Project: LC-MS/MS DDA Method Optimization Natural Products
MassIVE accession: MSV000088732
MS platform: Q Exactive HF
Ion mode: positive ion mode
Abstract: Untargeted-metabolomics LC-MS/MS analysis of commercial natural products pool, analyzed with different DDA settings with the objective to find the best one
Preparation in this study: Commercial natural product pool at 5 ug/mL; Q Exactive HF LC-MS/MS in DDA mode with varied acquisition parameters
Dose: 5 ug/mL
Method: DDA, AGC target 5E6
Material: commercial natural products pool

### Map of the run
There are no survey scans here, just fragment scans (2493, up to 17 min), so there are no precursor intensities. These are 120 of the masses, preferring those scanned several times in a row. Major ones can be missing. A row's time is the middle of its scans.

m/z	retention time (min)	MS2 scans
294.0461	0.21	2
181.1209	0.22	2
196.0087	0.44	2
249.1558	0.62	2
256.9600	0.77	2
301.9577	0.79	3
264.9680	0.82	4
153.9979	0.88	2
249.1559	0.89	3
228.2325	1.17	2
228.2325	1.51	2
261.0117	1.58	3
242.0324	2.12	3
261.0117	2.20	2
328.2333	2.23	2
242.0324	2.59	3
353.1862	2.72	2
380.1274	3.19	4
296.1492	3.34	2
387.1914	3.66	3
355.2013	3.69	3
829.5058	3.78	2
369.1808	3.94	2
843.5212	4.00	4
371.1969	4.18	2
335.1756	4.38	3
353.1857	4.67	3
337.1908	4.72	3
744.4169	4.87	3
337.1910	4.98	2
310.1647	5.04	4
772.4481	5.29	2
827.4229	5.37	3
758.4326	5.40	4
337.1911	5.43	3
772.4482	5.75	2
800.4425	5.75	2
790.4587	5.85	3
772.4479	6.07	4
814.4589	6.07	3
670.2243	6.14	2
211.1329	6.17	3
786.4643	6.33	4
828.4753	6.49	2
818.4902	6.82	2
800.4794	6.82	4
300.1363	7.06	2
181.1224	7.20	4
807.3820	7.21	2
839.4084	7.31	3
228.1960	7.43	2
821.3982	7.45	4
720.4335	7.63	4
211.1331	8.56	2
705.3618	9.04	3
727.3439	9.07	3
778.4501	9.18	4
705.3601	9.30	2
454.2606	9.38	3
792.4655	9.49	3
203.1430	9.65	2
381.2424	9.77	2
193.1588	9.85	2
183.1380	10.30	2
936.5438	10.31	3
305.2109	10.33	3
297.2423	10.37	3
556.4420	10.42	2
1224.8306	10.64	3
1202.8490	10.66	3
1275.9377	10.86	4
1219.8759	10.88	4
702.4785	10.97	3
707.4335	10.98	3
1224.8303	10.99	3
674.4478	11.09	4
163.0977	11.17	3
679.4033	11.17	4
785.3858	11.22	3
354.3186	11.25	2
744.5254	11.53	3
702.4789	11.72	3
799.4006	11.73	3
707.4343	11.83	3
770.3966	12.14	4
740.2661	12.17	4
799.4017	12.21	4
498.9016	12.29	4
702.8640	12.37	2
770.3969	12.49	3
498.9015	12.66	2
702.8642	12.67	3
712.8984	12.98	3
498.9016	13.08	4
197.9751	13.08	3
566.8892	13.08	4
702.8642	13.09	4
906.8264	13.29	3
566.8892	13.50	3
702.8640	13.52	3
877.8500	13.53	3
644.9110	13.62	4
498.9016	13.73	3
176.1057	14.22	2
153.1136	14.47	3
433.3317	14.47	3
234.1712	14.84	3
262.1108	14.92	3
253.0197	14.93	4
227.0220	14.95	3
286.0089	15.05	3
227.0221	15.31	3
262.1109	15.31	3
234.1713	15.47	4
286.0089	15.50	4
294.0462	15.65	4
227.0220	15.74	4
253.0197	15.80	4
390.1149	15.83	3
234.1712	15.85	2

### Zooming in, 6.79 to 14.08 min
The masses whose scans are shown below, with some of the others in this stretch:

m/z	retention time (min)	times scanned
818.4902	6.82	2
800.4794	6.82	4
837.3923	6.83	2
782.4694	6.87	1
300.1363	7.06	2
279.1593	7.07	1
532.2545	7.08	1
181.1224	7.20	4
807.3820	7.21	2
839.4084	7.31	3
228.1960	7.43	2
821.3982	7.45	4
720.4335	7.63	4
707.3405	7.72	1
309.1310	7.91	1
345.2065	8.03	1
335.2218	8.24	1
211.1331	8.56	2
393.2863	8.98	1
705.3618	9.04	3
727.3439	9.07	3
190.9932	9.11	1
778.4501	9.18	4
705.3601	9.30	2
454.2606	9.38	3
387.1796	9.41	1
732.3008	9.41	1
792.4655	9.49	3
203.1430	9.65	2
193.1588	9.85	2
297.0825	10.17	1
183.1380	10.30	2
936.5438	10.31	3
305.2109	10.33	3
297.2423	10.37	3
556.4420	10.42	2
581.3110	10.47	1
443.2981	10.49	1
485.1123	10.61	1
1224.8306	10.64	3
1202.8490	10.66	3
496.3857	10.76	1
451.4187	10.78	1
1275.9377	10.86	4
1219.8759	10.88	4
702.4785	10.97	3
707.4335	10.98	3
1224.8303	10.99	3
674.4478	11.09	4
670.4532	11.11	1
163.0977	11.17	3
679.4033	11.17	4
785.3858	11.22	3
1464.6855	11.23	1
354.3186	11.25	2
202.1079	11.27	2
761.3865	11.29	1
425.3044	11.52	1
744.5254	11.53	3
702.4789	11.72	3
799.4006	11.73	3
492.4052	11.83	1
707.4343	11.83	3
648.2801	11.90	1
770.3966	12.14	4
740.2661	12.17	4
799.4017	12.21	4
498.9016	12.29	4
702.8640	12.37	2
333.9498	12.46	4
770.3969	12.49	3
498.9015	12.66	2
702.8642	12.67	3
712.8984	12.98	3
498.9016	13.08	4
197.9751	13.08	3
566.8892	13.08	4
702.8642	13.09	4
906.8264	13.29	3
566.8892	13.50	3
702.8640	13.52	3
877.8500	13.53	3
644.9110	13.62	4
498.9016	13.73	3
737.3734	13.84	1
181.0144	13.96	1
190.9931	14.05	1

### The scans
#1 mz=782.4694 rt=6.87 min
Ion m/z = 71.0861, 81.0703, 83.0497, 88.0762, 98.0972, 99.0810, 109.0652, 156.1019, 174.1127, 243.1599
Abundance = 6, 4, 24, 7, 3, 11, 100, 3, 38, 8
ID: Composition C41H68NO13+; not identified further. Confidence 0.99.
Peak assignments: 243.1599: C13H23O4+; 174.1127: C8H16NO3+; 109.0652: C7H9O+; 99.0810: C6H11O+; 88.0762: C4H10NO+; 83.0497: C5H7O+; 81.0703: C6H9+; 71.0861: C5H11+

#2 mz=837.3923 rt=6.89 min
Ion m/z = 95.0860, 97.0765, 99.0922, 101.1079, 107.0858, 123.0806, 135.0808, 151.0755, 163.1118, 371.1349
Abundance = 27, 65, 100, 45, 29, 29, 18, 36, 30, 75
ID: C43H57N4O13+; most likely C43H56N4O13 as [M+H]+. No structure assigned. Confidence 0.93.
Peak assignments: 163.1118: C11H15O+; 151.0755: C9H11O2+; 135.0808: C9H11O+; 123.0806: C8H11O+; 107.0858: C8H11+; 101.1079: C5H13N2+; 99.0922: C5H11N2+; 97.0765: C5H9N2+; 95.0860: C7H11+

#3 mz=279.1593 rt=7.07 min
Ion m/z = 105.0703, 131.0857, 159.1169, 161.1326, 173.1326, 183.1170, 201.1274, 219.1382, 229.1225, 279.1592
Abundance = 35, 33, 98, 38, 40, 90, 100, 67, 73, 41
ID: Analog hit: a known compound | C=C1C(=O)OC2C1CCC(C)C(CCC(=O)O)C2(C)O | [M+H-H2O]+ | delta +14.0157 | +CH2. (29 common, 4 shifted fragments) That gives C16H23O4+. Suggests one more CH2 (methylated form or homolog). The formula is firmer than the structure.
Peak assignments: 279.1592: precursor; 229.1225: C15H17O2+; 219.1382: C14H19O2+; 201.1274: C14H17O+; 183.1170: C14H15+; 173.1326: C13H17+; 161.1326: C12H17+; 159.1169: C12H15+; 131.0857: C10H11+; 105.0703: C8H9+

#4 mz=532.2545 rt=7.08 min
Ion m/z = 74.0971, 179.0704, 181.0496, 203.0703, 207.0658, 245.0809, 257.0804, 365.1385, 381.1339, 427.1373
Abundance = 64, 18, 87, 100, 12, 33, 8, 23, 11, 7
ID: Fragments with one fitting formula: 74.0971 C4H12N+. Formula: undetermined. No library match.

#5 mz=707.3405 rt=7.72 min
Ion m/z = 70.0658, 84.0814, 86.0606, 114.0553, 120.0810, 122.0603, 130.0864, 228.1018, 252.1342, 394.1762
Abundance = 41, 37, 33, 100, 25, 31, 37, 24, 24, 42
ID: Tentative composition C36H47N6O9+. Confidence 0.77. Likely class: Peptidomimetics.
Peak assignments: 394.1762: C22H24N3O4+; 252.1342: C12H18N3O3+; 228.1018: C14H14NO2+; 130.0864: C6H12NO2+; 122.0603: C7H8NO+; 120.0810: C8H10N+; 114.0553: C5H8NO2+; 86.0606: C4H8NO+; 84.0814: C5H10N+; 70.0658: C4H8N+

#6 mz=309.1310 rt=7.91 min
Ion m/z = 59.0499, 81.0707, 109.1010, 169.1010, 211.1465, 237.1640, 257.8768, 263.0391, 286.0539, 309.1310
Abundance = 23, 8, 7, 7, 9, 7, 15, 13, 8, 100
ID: Tentative composition C12H17N6O4+. The call may need more than this one scan.

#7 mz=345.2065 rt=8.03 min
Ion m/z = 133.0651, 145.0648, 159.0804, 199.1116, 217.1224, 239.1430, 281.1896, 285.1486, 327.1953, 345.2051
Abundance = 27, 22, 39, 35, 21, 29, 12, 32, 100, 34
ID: Composition C21H29O4+; not identified further. Confidence 1.00.
Peak assignments: 345.2051: precursor; 327.1953: C21H27O3+; 285.1486: C18H21O3+; 281.1896: C20H25O+; 239.1430: C17H19O+; 217.1224: C14H17O2+; 199.1116: C14H15O+; 159.0804: C11H11O+; 145.0648: C10H9O+; 133.0651: C9H9O+

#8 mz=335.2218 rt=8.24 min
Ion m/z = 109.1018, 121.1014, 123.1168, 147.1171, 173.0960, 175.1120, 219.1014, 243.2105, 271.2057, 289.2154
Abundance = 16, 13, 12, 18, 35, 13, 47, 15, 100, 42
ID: C20H31O4+; most likely C20H30O4 as [M+H]+. No structure assigned. Confidence 0.87.
Peak assignments: 289.2154: C19H29O2+; 271.2057: C19H27O+; 243.2105: C18H27+; 219.1014: C13H15O3+; 175.1120: C12H15O+; 173.0960: C12H13O+; 147.1171: C11H15+; 123.1168: C9H15+; 121.1014: C9H13+; 109.1018: C8H13+

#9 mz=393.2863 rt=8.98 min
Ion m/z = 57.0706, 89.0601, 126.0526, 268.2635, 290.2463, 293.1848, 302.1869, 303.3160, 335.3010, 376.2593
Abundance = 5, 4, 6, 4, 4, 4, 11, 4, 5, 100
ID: Tentatively CC(C)(C)C(=O)Nc1cc(NC(=O)C(C)(C)C)cc(NC(=O)C(C)(C)C)c1 (C21H33N3O3, [M+NH4]+). Confidence 0.62.
Chance of each structure for C21H33N3O3 [M+NH4]+: CC(C)(C)C(=O)Nc1cc(NC(=O)C(C)(C)C)cc(NC(=O)C(C)(C)C)c1 0.62; N-[3,5-bis(2-methylbutanoylamino)phenyl]-2-methylbutanamide, CCC(C)C(=O)Nc1cc(NC(=O)C(C)CC)cc(NC(=O)C(C)CC)c1 0.05; other 0.33
Peak assignments: 376.2593: C21H34N3O3+; 302.1869: C19H26O3+•; 57.0706: C4H9+

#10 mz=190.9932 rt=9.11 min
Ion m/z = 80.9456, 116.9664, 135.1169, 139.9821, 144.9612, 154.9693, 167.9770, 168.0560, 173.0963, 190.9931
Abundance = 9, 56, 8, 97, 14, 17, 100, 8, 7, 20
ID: Reads as inorganic or metal-containing ion. Confidence 0.80.

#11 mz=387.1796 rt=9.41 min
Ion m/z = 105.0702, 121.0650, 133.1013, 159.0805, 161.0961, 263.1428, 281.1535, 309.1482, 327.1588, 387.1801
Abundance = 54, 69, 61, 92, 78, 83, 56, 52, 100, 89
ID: C22H27O6+; most likely C22H26O6 as [M+H]+. No structure assigned. Confidence 0.82.
Peak assignments: 387.1801: precursor; 327.1588: C20H23O4+; 309.1482: C20H21O3+; 281.1535: C19H21O2+; 263.1428: C19H19O+; 161.0961: C11H13O+; 159.0805: C11H11O+; 133.1013: C10H13+; 121.0650: C8H9O+; 105.0702: C8H9+

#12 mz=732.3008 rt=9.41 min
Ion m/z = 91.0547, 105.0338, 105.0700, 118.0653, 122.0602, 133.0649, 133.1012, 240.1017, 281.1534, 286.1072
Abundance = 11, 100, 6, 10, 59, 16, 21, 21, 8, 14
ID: [M+H]+ of C40H45NO12; a weak lead is CC(=O)OC1C(=O)C2(C)C(O)CC3OCC3(OC(C)=O)C2C2CC3(C)C1=C(C)C(OC(=O)C(O)C(NC(=O)c1ccccc1)c1ccccc1)CC23O or something close to it. Confidence 0.52.
Peak assignments: 286.1072: C16H16NO4+; 281.1534: C19H21O2+; 240.1017: C15H14NO2+; 133.1012: C10H13+; 133.0649: C9H9O+; 122.0602: C7H8NO+; 118.0653: C8H8N+; 105.0700: C8H9+; 105.0338: C7H5O+; 91.0547: C7H7+

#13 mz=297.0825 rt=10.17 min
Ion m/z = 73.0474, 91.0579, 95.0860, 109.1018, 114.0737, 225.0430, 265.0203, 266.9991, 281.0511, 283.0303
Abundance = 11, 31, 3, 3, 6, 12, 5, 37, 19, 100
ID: Reads as iron adduct ion (FeC10H25O4S+). Confidence 0.68.

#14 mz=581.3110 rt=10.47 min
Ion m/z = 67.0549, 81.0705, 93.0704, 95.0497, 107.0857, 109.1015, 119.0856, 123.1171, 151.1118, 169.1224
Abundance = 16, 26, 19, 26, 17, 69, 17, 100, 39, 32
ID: Tentative composition C34H45O8+. Confidence 0.53.
Peak assignments: 169.1224: C10H17O2+; 151.1118: C10H15O+; 123.1171: C9H15+; 119.0856: C9H11+; 109.1015: C8H13+; 107.0857: C8H11+; 95.0497: C6H7O+; 93.0704: C7H9+; 81.0705: C6H9+; 67.0549: C5H7+

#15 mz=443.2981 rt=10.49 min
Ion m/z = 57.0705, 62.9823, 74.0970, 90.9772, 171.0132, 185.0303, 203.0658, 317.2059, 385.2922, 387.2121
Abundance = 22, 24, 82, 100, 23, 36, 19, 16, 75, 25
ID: Fragments with one fitting formula: 74.0970 C4H12N+, 57.0705 C4H9+. Formula: undetermined. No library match.

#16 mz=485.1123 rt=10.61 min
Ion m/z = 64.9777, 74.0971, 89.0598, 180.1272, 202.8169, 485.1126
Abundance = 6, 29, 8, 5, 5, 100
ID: Fragments with one fitting formula: 89.0598 C4H9O2+, 74.0971 C4H12N+. Commonly read as 89.0598 (polyethylene glycol unit), though other structures fit. Formula: undetermined. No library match.

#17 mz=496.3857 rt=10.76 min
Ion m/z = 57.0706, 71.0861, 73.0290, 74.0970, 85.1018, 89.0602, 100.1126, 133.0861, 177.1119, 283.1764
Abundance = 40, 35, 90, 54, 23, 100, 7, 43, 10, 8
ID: Fragments with one fitting formula: 133.0861 C6H13O3+, 100.1126 C6H14N+, 89.0602 C4H9O2+, 85.1018 C6H13+, 74.0970 C4H12N+, 73.0290 C3H5O2+, 71.0861 C5H11+, 57.0706 C4H9+. Commonly read as 133.0861 (polyethylene glycol unit), 89.0602 (polyethylene glycol unit), though other structures fit. Formula: undetermined. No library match.

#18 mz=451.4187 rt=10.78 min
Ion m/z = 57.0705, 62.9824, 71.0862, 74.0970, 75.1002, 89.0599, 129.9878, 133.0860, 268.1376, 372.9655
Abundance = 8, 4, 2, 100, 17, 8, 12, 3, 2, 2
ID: Fragments with one fitting formula: 89.0599 C4H9O2+, 74.0970 C4H12N+, 57.0705 C4H9+. Formula: undetermined. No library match.

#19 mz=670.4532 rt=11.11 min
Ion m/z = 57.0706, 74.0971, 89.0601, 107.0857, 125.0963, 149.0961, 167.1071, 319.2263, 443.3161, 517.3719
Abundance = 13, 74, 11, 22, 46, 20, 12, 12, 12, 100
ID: Tentative composition C36H64NO10+. Confidence 0.66.
Peak assignments: 517.3719: C28H53O8+; 319.2263: C20H31O3+; 167.1071: C10H15O2+; 149.0961: C10H13O+; 125.0963: C8H13O+; 107.0857: C8H11+; 57.0706: C4H9+

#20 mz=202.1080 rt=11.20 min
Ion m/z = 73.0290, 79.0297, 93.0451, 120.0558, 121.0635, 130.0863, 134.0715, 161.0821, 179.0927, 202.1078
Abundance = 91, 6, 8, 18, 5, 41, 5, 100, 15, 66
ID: Composition C10H12N5+; not identified further. A better scan would help confirm this.

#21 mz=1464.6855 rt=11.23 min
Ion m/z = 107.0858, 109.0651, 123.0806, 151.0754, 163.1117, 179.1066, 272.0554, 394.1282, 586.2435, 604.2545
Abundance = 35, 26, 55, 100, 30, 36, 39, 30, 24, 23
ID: Fragments with one fitting formula: 163.1117 C11H15O+, 123.0806 C8H11O+, 109.0651 C7H9O+, 107.0858 C8H11+. Formula: undetermined. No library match.

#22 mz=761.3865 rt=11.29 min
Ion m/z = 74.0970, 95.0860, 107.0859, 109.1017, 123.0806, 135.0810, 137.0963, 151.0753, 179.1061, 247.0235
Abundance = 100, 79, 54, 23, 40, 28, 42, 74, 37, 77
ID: Fragments with one fitting formula: 137.0963 C9H13O+, 135.0810 C9H11O+, 123.0806 C8H11O+, 109.1017 C8H13+, 107.0859 C8H11+, 95.0860 C7H11+, 74.0970 C4H12N+. Formula: undetermined. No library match.

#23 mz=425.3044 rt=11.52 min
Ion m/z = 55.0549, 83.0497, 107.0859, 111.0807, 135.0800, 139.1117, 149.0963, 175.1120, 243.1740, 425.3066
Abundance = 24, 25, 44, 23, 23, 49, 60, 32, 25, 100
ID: Tentative composition C28H41O3+. Confidence 0.70.
Peak assignments: 425.3066: precursor; 243.1740: C17H23O+; 175.1120: C12H15O+; 149.0963: C10H13O+; 139.1117: C9H15O+; 135.0800: C9H11O+; 111.0807: C7H11O+; 107.0859: C8H11+; 83.0497: C5H7O+; 55.0549: C4H7+

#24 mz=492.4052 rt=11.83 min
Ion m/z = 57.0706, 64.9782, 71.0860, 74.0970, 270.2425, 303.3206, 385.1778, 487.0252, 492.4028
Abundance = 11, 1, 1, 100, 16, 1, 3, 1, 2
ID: Formula candidates: C30H54NO4+, score 0.76. If right, neutral C30H53NO4, [M+H]+. If C30H54NO4+: assigned product ions: 270.2425 C16H32NO2+, 74.0970 C4H12N+, 57.0706 C4H9+. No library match.

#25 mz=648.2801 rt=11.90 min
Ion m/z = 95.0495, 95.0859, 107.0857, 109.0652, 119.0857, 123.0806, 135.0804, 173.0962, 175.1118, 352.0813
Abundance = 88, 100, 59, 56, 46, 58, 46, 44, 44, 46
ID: Tentative composition C36H42NO10+. Confidence 0.81.
Peak assignments: 352.0813: C19H14NO6+; 175.1118: C12H15O+; 173.0962: C12H13O+; 135.0804: C9H11O+; 123.0806: C8H11O+; 119.0857: C9H11+; 109.0652: C7H9O+; 107.0857: C8H11+; 95.0859: C7H11+; 95.0495: C6H7O+

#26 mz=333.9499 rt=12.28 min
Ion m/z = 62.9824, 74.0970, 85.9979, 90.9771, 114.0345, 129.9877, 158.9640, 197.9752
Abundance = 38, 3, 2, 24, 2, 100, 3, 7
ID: Reads as inorganic or metal-containing ion. Confidence 0.80.

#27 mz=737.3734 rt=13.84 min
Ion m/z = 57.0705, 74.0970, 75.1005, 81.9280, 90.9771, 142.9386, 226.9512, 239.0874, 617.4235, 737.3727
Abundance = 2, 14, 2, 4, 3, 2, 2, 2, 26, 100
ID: Fragments with one fitting formula: 74.0970 C4H12N+, 57.0705 C4H9+. Formula: undetermined. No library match.

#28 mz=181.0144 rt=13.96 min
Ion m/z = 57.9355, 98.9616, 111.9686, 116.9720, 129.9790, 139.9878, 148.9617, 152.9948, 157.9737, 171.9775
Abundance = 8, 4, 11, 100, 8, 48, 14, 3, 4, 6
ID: Reads as inorganic or metal-containing ion. Confidence 0.80.

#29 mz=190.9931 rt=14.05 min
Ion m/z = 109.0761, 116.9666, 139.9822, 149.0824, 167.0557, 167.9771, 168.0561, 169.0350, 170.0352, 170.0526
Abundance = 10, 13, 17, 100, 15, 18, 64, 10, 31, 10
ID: Formula: undetermined. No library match.

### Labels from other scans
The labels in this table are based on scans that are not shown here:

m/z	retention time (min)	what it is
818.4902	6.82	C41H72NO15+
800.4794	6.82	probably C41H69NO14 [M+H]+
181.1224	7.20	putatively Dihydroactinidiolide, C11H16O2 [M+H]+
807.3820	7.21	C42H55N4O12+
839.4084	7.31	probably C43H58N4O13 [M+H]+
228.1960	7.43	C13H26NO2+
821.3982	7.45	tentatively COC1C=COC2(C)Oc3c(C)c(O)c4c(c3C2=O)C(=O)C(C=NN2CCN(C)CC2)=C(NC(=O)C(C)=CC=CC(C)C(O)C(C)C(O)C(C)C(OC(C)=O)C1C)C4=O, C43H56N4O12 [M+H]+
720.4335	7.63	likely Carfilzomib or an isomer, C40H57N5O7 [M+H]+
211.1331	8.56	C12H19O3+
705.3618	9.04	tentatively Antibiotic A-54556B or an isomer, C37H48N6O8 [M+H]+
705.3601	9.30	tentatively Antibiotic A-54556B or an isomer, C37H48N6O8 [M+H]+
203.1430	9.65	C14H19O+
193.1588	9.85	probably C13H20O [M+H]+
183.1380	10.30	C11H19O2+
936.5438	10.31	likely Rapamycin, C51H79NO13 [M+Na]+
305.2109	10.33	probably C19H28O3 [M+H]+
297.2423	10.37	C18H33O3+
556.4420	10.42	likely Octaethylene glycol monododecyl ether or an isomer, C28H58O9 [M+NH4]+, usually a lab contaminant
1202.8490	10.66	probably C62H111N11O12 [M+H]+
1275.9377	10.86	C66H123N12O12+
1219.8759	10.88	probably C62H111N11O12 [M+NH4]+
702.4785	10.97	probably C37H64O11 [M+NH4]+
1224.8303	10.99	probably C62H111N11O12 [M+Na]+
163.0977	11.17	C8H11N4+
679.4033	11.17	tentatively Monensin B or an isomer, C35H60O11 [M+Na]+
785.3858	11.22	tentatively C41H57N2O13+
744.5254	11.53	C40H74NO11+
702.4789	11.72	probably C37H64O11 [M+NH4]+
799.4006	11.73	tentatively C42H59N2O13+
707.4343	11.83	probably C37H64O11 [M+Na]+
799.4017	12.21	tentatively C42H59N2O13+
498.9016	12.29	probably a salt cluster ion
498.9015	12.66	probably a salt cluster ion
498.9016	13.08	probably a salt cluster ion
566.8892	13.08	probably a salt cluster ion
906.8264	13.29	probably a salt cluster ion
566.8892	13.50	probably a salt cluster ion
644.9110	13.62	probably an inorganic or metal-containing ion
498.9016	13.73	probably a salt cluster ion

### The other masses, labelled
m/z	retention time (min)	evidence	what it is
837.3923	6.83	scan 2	probably C43H56N4O13 [M+H]+
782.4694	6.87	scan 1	C41H68NO13+
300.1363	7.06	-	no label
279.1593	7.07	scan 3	C16H23O4+
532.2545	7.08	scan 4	no label
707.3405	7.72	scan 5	tentatively C36H47N6O9+
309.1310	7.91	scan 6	tentatively C12H17N6O4+
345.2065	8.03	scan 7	C21H29O4+
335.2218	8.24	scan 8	probably C20H30O4 [M+H]+
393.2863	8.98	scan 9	tentatively CC(C)(C)C(=O)Nc1cc(NC(=O)C(C)(C)C)cc(NC(=O)C(C)(C)C)c1, C21H33N3O3 [M+NH4]+, usually a lab contaminant
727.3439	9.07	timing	probably [M+Na]+ of the molecule that gives 705.3618 (tentatively Antibiotic A-54556B or an isomer)
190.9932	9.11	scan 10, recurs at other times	probably an inorganic or metal-containing ion (perhaps background, or a peak's tail)
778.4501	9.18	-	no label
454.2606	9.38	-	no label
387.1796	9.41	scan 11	probably C22H26O6 [M+H]+
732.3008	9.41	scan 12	tentatively CC(=O)OC1C(=O)C2(C)C(O)CC3OCC3(OC(C)=O)C2C2CC3(C)C1=C(C)C(OC(=O)C(O)C(NC(=O)c1ccccc1)c1ccccc1)CC23O or an isomer, C40H45NO12 [M+H]+
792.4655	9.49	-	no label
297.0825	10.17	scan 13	probably an iron adduct ion
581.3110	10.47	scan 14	tentatively C34H45O8+
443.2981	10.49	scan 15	no label
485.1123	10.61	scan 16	no label
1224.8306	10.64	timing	probably [M+Na]+ of the molecule that gives 1202.8490 (C62H111N11O12)
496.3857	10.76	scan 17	no label
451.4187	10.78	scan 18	no label
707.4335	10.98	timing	probably [M+Na]+ of the molecule that gives 702.4785 (C37H64O11)
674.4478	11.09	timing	probably [M+NH4]+ of the molecule that gives 679.4033 (tentatively Monensin B or an isomer)
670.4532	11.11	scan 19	tentatively C36H64NO10+
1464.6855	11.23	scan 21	no label
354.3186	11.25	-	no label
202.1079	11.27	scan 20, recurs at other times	probably C10H12N5+ (perhaps background, or a peak's tail)
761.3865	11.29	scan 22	no label
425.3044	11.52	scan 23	tentatively C28H41O3+
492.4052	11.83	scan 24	no label
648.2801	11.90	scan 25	tentatively C36H42NO10+
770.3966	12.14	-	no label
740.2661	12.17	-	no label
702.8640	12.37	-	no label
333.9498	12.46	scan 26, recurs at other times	probably an inorganic or metal-containing ion (perhaps background, or a peak's tail)
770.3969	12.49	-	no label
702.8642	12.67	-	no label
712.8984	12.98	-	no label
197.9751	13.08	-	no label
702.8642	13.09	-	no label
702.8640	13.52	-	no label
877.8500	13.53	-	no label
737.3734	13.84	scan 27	no label
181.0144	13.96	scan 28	probably an inorganic or metal-containing ion
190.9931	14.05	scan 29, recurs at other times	no label (perhaps background, or a peak's tail)

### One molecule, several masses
- At 9.04 min, 2 masses probably come from one molecule, tentatively Antibiotic A-54556B or an isomer (C37H48N6O8): 705.3618 [M+H]+ and 727.3439 [M+Na]+.
- At 10.66 min, 2 masses probably come from one molecule, C62H111N11O12: 1202.8490 [M+H]+ and 1224.8306 [M+Na]+.
- At 10.97 min, 2 masses probably come from one molecule, C37H64O11: 702.4785 [M+NH4]+ and 707.4335 [M+Na]+.
- At 11.17 min, 2 masses probably come from one molecule, tentatively Monensin B or an isomer (C35H60O11): 679.4033 [M+Na]+ and 674.4478 [M+NH4]+.